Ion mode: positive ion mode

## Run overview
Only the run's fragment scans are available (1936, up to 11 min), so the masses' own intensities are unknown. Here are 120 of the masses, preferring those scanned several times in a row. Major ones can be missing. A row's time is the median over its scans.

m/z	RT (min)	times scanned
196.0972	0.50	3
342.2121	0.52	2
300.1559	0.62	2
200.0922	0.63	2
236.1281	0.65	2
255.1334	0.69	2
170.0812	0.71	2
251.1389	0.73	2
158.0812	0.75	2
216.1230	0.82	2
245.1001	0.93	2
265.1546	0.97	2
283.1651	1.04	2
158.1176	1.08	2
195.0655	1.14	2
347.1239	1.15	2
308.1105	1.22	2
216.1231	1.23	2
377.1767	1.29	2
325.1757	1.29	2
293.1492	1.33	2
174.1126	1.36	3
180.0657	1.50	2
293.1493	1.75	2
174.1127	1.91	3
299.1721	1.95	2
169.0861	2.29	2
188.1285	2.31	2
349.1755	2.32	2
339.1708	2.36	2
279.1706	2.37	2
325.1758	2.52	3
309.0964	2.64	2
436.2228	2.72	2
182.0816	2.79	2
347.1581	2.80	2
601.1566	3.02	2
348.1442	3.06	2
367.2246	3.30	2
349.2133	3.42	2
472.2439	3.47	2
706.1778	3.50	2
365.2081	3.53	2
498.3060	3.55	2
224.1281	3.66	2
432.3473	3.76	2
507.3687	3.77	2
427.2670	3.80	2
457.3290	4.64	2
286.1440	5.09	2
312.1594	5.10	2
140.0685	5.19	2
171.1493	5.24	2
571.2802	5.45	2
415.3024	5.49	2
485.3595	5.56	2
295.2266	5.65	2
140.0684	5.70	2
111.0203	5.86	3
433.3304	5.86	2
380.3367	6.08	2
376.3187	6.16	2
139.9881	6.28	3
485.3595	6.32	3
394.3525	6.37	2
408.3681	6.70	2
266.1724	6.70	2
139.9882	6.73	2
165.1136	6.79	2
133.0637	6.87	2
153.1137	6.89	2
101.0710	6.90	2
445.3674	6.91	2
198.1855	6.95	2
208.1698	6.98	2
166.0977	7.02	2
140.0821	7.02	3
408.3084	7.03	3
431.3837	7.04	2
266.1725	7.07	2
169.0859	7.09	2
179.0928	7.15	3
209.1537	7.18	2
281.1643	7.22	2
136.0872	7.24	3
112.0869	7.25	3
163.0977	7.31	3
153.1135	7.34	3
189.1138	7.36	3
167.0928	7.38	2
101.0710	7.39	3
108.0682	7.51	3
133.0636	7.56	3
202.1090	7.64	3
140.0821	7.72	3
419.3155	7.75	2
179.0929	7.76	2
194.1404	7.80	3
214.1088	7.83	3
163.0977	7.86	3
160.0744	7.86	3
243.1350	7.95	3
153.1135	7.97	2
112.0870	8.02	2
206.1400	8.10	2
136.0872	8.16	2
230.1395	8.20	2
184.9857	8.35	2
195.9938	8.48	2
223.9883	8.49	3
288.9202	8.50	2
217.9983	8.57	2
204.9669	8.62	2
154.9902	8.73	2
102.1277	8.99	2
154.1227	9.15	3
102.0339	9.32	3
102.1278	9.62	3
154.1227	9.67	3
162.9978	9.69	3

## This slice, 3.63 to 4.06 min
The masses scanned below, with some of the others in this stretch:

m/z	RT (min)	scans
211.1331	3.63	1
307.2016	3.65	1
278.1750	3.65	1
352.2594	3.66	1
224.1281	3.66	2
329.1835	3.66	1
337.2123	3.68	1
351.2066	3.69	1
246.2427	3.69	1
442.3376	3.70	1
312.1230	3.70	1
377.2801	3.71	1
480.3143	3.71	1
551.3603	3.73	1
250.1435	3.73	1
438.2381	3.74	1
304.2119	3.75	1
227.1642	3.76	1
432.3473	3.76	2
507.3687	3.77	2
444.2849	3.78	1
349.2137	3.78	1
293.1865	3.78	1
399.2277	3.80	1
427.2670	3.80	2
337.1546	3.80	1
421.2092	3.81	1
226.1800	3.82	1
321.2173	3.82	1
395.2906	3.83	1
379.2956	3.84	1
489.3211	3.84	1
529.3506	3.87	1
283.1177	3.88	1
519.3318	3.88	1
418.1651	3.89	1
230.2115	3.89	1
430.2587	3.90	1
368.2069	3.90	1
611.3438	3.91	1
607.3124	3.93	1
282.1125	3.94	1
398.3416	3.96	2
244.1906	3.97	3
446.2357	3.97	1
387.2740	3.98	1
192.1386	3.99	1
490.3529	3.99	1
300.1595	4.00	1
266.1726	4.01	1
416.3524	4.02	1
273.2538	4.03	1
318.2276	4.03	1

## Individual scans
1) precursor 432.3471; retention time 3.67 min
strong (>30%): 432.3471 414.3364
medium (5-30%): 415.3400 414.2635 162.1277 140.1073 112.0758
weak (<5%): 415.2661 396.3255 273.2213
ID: Likely formula C27H45NO3 ([M+H]+, ion C27H46NO3+).
Assigned peaks: 112.0758 C6H10NO+ | 140.1073 C8H14NO+ | 162.1277 C11H16N+ | 273.2213 C19H29O+ | 396.3255 C27H42NO+ (loss of 2 H2O) | 414.3364 C27H44NO2+ (loss of H2O) | 432.3471 C27H46NO3+ (precursor)
Candidates for C27H45NO3 [M+H]+, with the chance of each: 7% CC1CNC2C(C)C3C(CC4C5CCC6CC(O)CCC6(C)C5CCC43C)OC2(O)C1 | 4% Peimine, CC1CCC2N(C1)CC1C3CC4C(CC(O)C5CC(O)CCC54C)C3CCC1C2(C)O | 89% not listed

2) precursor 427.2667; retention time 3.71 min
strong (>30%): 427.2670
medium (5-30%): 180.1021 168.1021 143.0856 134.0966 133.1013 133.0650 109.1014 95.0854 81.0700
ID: Ion formula probably C21H40NaO7+. Another ion of the same compound would help confirm this.
Assigned peaks: 81.0700 C6H9+ | 95.0854 C7H11+ | 109.1014 C8H13+ | 133.0650 C9H9O+ | 133.1013 C10H13+ | 143.0856 C11H11+ | 427.2670 C21H40NaO7+ (precursor)

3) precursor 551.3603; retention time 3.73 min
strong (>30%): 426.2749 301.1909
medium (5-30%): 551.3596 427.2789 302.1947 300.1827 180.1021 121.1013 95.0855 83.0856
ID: Small ions: 121.1013 C9H13+, 95.0855 C7H11+, 83.0856 C6H11+. Tentative formulas, best first: C32H47N4O4+ 0.11.

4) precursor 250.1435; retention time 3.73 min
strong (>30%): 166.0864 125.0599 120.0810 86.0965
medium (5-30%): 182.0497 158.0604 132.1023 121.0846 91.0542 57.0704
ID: Formula C14H19NO3, ion [M+H]+. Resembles 2-pentanamido-3-phenylpropanoic acid (CCCCC(=O)NC(Cc1ccccc1)C(=O)O) but not peak for peak; possibly an isomer.
Assigned peaks: 57.0704 C4H9+ | 86.0965 C5H12N+ | 91.0542 C7H7+ | 120.0810 C8H10N+ | 132.1023 C6H14NO2+ | 166.0864 C9H12NO2+ (loss of C5H8O)

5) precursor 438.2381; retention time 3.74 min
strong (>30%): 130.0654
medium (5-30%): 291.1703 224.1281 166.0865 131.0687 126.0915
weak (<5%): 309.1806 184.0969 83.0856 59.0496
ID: Likely formula C25H31N3O4 ([M+H]+, ion C25H32N3O4+).
Assigned peaks: 83.0856 C6H11+ | 126.0915 C7H12NO+ | 130.0654 C9H8N+ | 166.0865 C9H12NO2+ | 224.1281 C12H18NO3+ | 291.1703 C16H23N2O3+ | 309.1806 C16H25N2O4+

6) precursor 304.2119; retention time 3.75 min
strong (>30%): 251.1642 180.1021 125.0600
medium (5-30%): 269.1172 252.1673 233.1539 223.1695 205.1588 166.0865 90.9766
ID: Ion formula probably C15H30NO5+.
Assigned peaks: 125.0600 C7H9O2+ | 166.0865 C9H12NO2+ | 205.1588 C14H21O+ | 223.1695 C14H23O2+ | 233.1539 C15H21O2+ | 251.1642 C15H23O3+ (loss of 2 H2O + NH3)
Candidates for C15H26O5 [M+NH4]+, with the chance of each: 16% 7-oxopentadecanedioic acid, O=C(O)CCCCCCCC(=O)CCCCCC(=O)O | 84% not listed

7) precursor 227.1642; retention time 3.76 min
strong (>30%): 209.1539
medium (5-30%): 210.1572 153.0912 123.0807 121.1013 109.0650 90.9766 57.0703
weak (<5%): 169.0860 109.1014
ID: Composition C13H23O3+; not identified further.
Assigned peaks: 57.0703 C4H9+ | 109.0650 C7H9O+ | 109.1014 C8H13+ | 121.1013 C9H13+ | 123.0807 C8H11O+ | 153.0912 C9H13O2+ (loss of C4H10O) | 169.0860 C9H13O3+ (loss of C4H10) | 209.1539 C13H21O2+ (loss of H2O)

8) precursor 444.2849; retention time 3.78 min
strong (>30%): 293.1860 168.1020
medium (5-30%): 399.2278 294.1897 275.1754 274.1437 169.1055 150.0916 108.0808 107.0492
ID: Ion formula probably C25H38N3O4+.
Assigned peaks: 107.0492 C7H7O+ | 108.0808 C7H10N+ | 150.0916 C9H12NO+ | 168.1020 C9H14NO2+ | 274.1437 C16H20NO3+ | 275.1754 C16H23N2O2+ | 293.1860 C16H25N2O3+ | 399.2278 C23H31N2O4+ (loss of C2H7N)

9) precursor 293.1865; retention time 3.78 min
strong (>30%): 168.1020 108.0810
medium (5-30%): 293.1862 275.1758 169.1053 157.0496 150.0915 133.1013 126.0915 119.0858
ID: Composition C16H25N2O3+; not identified further.
Assigned peaks: 108.0810 C7H10N+ | 119.0858 C9H11+ | 126.0915 C7H12NO+ | 133.1013 C10H13+ | 150.0915 C9H12NO+ | 168.1020 C9H14NO2+ | 275.1758 C16H23N2O2+ (loss of H2O) | 293.1862 C16H25N2O3+ (precursor)

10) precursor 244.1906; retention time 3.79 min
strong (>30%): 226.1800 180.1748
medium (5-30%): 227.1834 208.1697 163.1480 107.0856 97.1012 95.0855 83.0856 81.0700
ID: Likely formula C13H25NO3 ([M+H]+, ion C13H26NO3+). Likely class: Fatty Acyls.
Assigned peaks: 81.0700 C6H9+ | 83.0856 C6H11+ | 95.0855 C7H11+ | 97.1012 C7H13+ | 107.0856 C8H11+ | 163.1480 C12H19+ | 180.1748 C12H22N+ (loss of CH2O2 + H2O) | 208.1697 C13H22NO+ (loss of 2 H2O) | 226.1800 C13H24NO2+ (loss of H2O)
Candidates for C13H25NO3 [M+H]+, with the chance of each: 21% 13-amino-13-oxotridecanoic acid, NC(=O)CCCCCCCCCCCC(=O)O (in silico) | 79% not listed

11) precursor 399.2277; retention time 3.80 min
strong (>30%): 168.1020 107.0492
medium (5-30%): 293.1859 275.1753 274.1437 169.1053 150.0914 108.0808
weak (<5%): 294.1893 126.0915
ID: Likely formula C23H30N2O4 ([M+H]+, ion C23H31N2O4+).
Assigned peaks: 107.0492 C7H7O+ | 108.0808 C7H10N+ | 126.0915 C7H12NO+ | 150.0914 C9H12NO+ | 168.1020 C9H14NO2+ | 274.1437 C16H20NO3+ | 275.1753 C16H23N2O2+ | 293.1859 C16H25N2O3+

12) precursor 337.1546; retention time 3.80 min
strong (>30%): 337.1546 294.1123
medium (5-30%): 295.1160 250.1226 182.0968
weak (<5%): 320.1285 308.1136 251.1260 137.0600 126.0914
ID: Likely formula C20H20N2O3 ([M+H]+, ion C20H21N2O3+).
Assigned peaks: 126.0914 C7H12NO+ | 137.0600 C8H9O2+ | 182.0968 C13H12N+ | 250.1226 C17H16NO+ (loss of C3H5NO2) | 294.1123 C18H16NO3+ (loss of C2H5N) | 320.1285 C20H18NO3+ (loss of NH3) | 337.1546 C20H21N2O3+ (precursor)

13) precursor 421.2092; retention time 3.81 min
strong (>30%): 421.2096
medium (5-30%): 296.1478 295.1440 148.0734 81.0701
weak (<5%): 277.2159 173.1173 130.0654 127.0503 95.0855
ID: Elutes with scan 11, and together they fit one molecule, C23H30N2O4, as [M+H]+ there and [M+Na]+ here. The ion is then C23H30N2NaO4+.
Assigned peaks: 81.0701 C6H9+ | 95.0855 C7H11+ | 127.0503 C5H7N2O2+ | 130.0654 C9H8N+ | 148.0734 C7H11NNaO+ | 173.1173 C9H17O3+ | 295.1440 C18H19N2O2+ | 421.2096 C23H30N2NaO4+ (precursor)

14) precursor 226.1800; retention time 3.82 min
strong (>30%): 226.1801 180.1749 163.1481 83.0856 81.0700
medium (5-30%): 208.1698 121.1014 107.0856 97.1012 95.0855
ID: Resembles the [M+H-H2O]+ spectrum of FA 13:1;O2 (m/z 227.1642); the precursor differs by +HN -O. That gives C13H24NO2+. Suggests O replaced by NH (such as acid to amide). Treat the relationship as a lead only.
Assigned peaks: 81.0700 C6H9+ | 83.0856 C6H11+ | 95.0855 C7H11+ | 97.1012 C7H13+ | 107.0856 C8H11+ | 121.1014 C9H13+ | 163.1481 C12H19+ (loss of CH5NO2) | 180.1749 C12H22N+ (loss of CH2O2) | 226.1801 C13H24NO2+ (precursor)

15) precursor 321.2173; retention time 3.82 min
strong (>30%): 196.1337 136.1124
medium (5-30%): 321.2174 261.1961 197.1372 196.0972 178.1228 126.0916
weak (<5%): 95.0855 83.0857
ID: Ion formula probably C18H29N2O3+.
Assigned peaks: 83.0857 C6H11+ | 126.0916 C7H12NO+ | 136.1124 C9H14N+ | 178.1228 C11H16NO+ | 196.0972 C10H14NO3+ | 196.1337 C11H18NO2+ | 261.1961 C16H25N2O+ (loss of C2H4O2) | 321.2174 C18H29N2O3+ (precursor)

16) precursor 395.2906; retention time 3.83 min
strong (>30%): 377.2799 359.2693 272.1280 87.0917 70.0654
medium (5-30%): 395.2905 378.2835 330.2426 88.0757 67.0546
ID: Likely formula C22H38N2O4 ([M+H]+, ion C22H39N2O4+).
Assigned peaks: 67.0546 C5H7+ | 70.0654 C4H8N+ | 87.0917 C4H11N2+ | 88.0757 C4H10NO+ | 330.2426 C21H32NO2+ | 359.2693 C22H35N2O2+ (loss of 2 H2O) | 377.2799 C22H37N2O3+ (loss of H2O) | 395.2905 C22H39N2O4+ (precursor)

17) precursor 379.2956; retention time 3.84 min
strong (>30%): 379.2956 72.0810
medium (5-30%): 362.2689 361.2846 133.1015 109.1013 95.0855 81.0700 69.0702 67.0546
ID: Likely formula C22H38N2O3 ([M+H]+, ion C22H39N2O3+).
Assigned peaks: 67.0546 C5H7+ | 69.0702 C5H9+ | 72.0810 C4H10N+ | 81.0700 C6H9+ | 95.0855 C7H11+ | 109.1013 C8H13+ | 133.1015 C10H13+ | 361.2846 C22H37N2O2+ (loss of H2O) | 362.2689 C22H36NO3+ (loss of NH3) | 379.2956 C22H39N2O3+ (precursor)

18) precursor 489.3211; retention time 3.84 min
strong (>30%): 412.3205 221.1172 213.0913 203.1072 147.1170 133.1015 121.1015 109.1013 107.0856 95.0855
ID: Composition C29H45O6+; not identified further.
Assigned peaks: 95.0855 C7H11+ | 107.0856 C8H11+ | 109.1013 C8H13+ | 121.1015 C9H13+ | 133.1015 C10H13+ | 147.1170 C11H15+ | 203.1072 C13H15O2+ | 213.0913 C14H13O2+ | 221.1172 C13H17O3+

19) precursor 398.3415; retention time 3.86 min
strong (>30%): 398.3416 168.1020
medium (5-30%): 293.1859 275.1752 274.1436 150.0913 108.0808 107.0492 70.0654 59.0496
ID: Ion formula probably C27H44NO+. Another ion of the same compound would help confirm this.

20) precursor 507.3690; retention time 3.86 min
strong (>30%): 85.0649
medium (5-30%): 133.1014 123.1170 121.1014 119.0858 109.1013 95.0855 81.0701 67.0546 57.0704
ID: Likely formula C30H50O6 ([M+H]+, ion C30H51O6+).
Assigned peaks: 57.0704 C4H9+ | 67.0546 C5H7+ | 81.0701 C6H9+ | 85.0649 C5H9O+ | 95.0855 C7H11+ | 109.1013 C8H13+ | 119.0858 C9H11+ | 121.1014 C9H13+ | 123.1170 C9H15+ | 133.1014 C10H13+

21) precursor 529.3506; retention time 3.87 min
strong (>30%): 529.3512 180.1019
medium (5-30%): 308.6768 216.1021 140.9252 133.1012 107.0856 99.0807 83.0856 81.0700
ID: Ion formula probably C30H50NaO6+. Another ion of the same compound would help confirm this.

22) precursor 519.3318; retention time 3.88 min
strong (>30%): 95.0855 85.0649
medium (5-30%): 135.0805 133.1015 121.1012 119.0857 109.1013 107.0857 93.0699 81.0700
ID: Composition C30H47O7+; not identified further.
Assigned peaks: 81.0700 C6H9+ | 85.0649 C5H9O+ | 93.0699 C7H9+ | 95.0855 C7H11+ | 107.0857 C8H11+ | 109.1013 C8H13+ | 119.0857 C9H11+ | 121.1012 C9H13+ | 133.1015 C10H13+ | 135.0805 C9H11O+
Candidates for C30H46O7 [M+H]+, with the chance of each: 17% Cucurbitacin F, CC(C)(O)C=CC(=O)C(C)(O)C1C(O)CC2(C)C3CC=C4C(CC(O)C(O)C4(C)C)C3(C)C(=O)CC12C | 5% Saponaceolide A, C=C1CCC(CCC2CCC3(OC2)OC2(O)CCC3(C)OC2(C)C)C(C)(C)C1CC=C1C(=O)OCC1O | 78% not listed

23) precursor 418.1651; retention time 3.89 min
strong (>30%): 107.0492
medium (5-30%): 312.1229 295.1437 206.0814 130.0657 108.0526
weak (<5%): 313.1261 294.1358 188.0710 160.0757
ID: Small ions: 130.0657 C9H8N+, 107.0492 C7H7O+.

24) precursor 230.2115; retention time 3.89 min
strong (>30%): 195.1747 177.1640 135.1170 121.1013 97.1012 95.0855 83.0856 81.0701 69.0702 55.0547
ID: Composition C13H28NO2+; not identified further. Likely class: Fatty Acyls.
Assigned peaks: 55.0547 C4H7+ | 69.0702 C5H9+ | 81.0701 C6H9+ | 83.0856 C6H11+ | 95.0855 C7H11+ | 97.1012 C7H13+ | 121.1013 C9H13+ | 135.1170 C10H15+ | 177.1640 C13H21+ (loss of 2 H2O + NH3) | 195.1747 C13H23O+ (loss of H2O + NH3)

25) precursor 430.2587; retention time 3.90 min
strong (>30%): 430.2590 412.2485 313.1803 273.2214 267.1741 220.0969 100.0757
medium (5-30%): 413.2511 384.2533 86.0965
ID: Composition C25H36NO5+; not identified further.
Assigned peaks: 86.0965 C5H12N+ | 100.0757 C5H10NO+ | 220.0969 C12H14NO3+ | 267.1741 C19H23O+ | 273.2214 C19H29O+ | 313.1803 C20H25O3+ | 384.2533 C24H34NO3+ (loss of CH2O2) | 412.2485 C25H34NO4+ (loss of H2O) | 430.2590 C25H36NO5+ (precursor)

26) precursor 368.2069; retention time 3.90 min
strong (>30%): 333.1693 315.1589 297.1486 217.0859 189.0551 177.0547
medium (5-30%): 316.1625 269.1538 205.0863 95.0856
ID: Likely formula C19H26O6 ([M+NH4]+, ion C19H30NO6+).
Assigned peaks: 95.0856 C7H11+ | 177.0547 C10H9O3+ | 189.0551 C11H9O3+ | 205.0863 C12H13O3+ | 269.1538 C18H21O2+ | 297.1486 C19H21O3+ | 315.1589 C19H23O4+ (loss of 2 H2O + NH3) | 333.1693 C19H25O5+ (loss of H2O + NH3)

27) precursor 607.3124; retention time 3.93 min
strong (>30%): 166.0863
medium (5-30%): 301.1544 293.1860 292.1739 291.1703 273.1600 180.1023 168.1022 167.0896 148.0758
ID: Ion formula probably C33H43N4O7+. Likely class: Tetrapyrroles and derivatives.
Assigned peaks: 148.0758 C9H10NO+ | 166.0863 C9H12NO2+ | 168.1022 C9H14NO2+ | 180.1023 C10H14NO2+ | 273.1600 C16H21N2O2+ | 291.1703 C16H23N2O3+ | 293.1860 C16H25N2O3+ | 301.1544 C17H21N2O3+

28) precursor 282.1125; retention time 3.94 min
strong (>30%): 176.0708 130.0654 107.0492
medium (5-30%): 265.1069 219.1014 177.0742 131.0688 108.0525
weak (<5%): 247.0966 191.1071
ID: Likely formula C17H15NO3 ([M+H]+, ion C17H16NO3+).
Assigned peaks: 107.0492 C7H7O+ | 130.0654 C9H8N+ | 176.0708 C10H10NO2+

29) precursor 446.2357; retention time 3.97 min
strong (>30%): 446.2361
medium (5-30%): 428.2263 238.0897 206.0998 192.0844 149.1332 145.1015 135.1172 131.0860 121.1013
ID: Ion formula probably C25H36NO4S+.
Assigned peaks: 121.1013 C9H13+ | 131.0860 C10H11+ | 135.1172 C10H15+ | 145.1015 C11H13+ | 149.1332 C11H17+ | 192.0844 C11H14NS+ | 206.0998 C12H16NS+ | 238.0897 C12H16NO2S+ | 428.2263 C25H34NO3S+ (loss of H2O) | 446.2361 C25H36NO4S+ (precursor)

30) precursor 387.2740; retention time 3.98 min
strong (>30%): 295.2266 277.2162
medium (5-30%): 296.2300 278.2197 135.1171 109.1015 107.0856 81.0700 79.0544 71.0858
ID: Likely formula C21H38O6 ([M+H]+, ion C21H39O6+).
Assigned peaks: 71.0858 C5H11+ | 79.0544 C6H7+ | 81.0700 C6H9+ | 107.0856 C8H11+ | 109.1015 C8H13+ | 135.1171 C10H15+ | 277.2162 C18H29O2+ | 295.2266 C18H31O3+ (loss of C3H8O3)

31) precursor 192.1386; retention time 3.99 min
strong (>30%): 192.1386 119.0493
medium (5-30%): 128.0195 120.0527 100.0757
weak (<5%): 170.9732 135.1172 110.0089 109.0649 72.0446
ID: Composition C12H18NO+; not identified further.
Assigned peaks: 100.0757 C5H10NO+ (loss of C7H8) | 119.0493 C8H7O+ (loss of C4H11N) | 192.1386 C12H18NO+ (precursor)

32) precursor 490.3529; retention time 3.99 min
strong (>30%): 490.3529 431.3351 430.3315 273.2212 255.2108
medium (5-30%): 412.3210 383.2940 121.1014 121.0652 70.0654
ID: Composition C29H48NO5+; not identified further. Likely class: Steroids and steroid derivatives.
Assigned peaks: 70.0654 C4H8N+ | 121.0652 C8H9O+ | 121.1014 C9H13+ | 255.2108 C19H27+ | 273.2212 C19H29O+ | 383.2940 C26H39O2+ | 412.3210 C27H42NO2+ (loss of C2H6O3) | 430.3315 C27H44NO3+ (loss of C2H4O2) | 490.3529 C29H48NO5+ (precursor)

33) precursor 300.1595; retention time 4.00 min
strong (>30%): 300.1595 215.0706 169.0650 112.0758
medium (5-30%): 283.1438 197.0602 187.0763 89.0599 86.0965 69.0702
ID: Tentatively O=C(C=CC=CC=Cc1ccc(O)c(O)c1)N1CCCCC1 (C18H21NO3, [M+H]+).
Assigned peaks: 69.0702 C5H9+ | 86.0965 C5H12N+ | 112.0758 C6H10NO+ | 169.0650 C12H9O+ | 187.0763 C12H11O2+ | 197.0602 C13H9O2+ | 215.0706 C13H11O3+ (loss of C5H11N) | 300.1595 C18H22NO3+ (precursor)
Candidates for C18H21NO3 [M+H]+, with the chance of each: 53% O=C(C=CC=CC=Cc1ccc(O)c(O)c1)N1CCCCC1 | 47% not listed

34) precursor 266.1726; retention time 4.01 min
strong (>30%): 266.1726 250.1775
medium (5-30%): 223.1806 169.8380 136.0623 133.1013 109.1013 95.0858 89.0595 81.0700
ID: Composition C13H25NNaO3+; not identified further. Another ion of the same compound would help confirm this.

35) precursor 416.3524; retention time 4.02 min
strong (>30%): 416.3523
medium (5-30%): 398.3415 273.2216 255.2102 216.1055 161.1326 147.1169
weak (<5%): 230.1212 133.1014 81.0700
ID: Likely Tomatidine, CC1CCC2(NC1)OC1CC3C4CCC5CC(O)CCC5(C)C4CCC3(C)C1C2C (C27H45NO2, [M+H]+). Likely class: Steroids and steroid derivatives.
Assigned peaks: 81.0700 C6H9+ | 133.1014 C10H13+ | 147.1169 C11H15+ | 161.1326 C12H17+ | 255.2102 C19H27+ | 273.2216 C19H29O+ | 398.3415 C27H44NO+ (loss of H2O) | 416.3523 C27H46NO2+ (precursor)
Candidates for C27H45NO2 [M+H]+, with the chance of each: 78% Tomatidine, CC1CCC2(NC1)OC1CC3C4CCC5CC(O)CCC5(C)C4CCC3(C)C1C2C | 4% COC1CCC2C(CCC3C2CCC2(C)C3CC3OC4(CCC(C)CN4)C(C)C32)C1 | 18% not listed

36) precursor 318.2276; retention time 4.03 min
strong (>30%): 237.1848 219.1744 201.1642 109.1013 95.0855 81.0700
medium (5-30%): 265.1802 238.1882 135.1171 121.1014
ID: Likely formula C16H28O5 ([M+NH4]+, ion C16H32NO5+).
Assigned peaks: 81.0700 C6H9+ | 95.0855 C7H11+ | 109.1013 C8H13+ | 121.1014 C9H13+ | 135.1171 C10H15+ | 201.1642 C15H21+ | 219.1744 C15H23O+ | 237.1848 C15H25O2+ | 265.1802 C16H25O3+ (loss of 2 H2O + NH3)

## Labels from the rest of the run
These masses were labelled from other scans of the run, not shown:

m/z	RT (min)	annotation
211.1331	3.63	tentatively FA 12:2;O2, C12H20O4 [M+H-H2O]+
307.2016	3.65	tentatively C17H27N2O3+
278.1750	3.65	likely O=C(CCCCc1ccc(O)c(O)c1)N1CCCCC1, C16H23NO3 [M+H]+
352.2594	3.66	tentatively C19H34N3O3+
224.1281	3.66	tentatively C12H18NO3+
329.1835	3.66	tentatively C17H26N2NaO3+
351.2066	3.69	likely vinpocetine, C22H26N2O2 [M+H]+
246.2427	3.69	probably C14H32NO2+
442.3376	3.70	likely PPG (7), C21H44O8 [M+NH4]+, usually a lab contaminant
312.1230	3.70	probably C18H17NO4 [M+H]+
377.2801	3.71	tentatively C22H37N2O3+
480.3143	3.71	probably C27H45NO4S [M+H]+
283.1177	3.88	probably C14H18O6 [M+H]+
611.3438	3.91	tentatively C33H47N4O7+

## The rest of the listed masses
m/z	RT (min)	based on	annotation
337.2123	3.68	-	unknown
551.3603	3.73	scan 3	unknown
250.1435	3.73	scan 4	tentatively 2-pentanamido-3-phenylpropanoic acid or an isomer, C14H19NO3 [M+H]+
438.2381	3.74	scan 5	probably C25H31N3O4 [M+H]+
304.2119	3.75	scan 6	tentatively C15H30NO5+
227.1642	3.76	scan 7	C13H23O3+
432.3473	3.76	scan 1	probably C27H45NO3 [M+H]+
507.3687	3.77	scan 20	probably C30H50O6 [M+H]+
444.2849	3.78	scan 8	tentatively C25H38N3O4+
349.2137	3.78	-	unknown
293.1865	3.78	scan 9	C16H25N2O3+
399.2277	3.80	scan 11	probably C23H30N2O4 [M+H]+
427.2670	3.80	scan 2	tentatively C21H40NaO7+
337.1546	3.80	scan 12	probably C20H20N2O3 [M+H]+
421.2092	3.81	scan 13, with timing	probably [M+Na]+ of the molecule that gives 399.2277 (C23H30N2O4)
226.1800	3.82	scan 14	C13H24NO2+
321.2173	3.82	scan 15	tentatively C18H29N2O3+
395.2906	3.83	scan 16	probably C22H38N2O4 [M+H]+
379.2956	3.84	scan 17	probably C22H38N2O3 [M+H]+
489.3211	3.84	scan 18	C29H45O6+
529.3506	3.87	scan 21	tentatively C30H50NaO6+
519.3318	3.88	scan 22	C30H47O7+
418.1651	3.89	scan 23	unknown
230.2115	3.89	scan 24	C13H28NO2+
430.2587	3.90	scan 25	C25H36NO5+
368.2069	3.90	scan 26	probably C19H26O6 [M+NH4]+
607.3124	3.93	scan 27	tentatively C33H43N4O7+
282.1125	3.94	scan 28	probably C17H15NO3 [M+H]+
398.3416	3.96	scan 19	tentatively C27H44NO+
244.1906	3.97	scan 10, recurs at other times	probably C13H25NO3 [M+H]+ (perhaps background, or a peak's tail)
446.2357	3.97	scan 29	tentatively C25H36NO4S+
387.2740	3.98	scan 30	probably C21H38O6 [M+H]+
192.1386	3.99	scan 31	C12H18NO+
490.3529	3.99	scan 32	C29H48NO5+
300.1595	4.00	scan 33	tentatively O=C(C=CC=CC=Cc1ccc(O)c(O)c1)N1CCCCC1, C18H21NO3 [M+H]+
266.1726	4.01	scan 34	probably C13H25NNaO3+
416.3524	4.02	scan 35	likely Tomatidine, C27H45NO2 [M+H]+
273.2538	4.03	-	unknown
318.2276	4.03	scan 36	probably C16H28O5 [M+NH4]+

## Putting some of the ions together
- At 3.80 min, 2 masses probably come from one molecule, C23H30N2O4: 399.2277 [M+H]+ and 421.2092 [M+Na]+.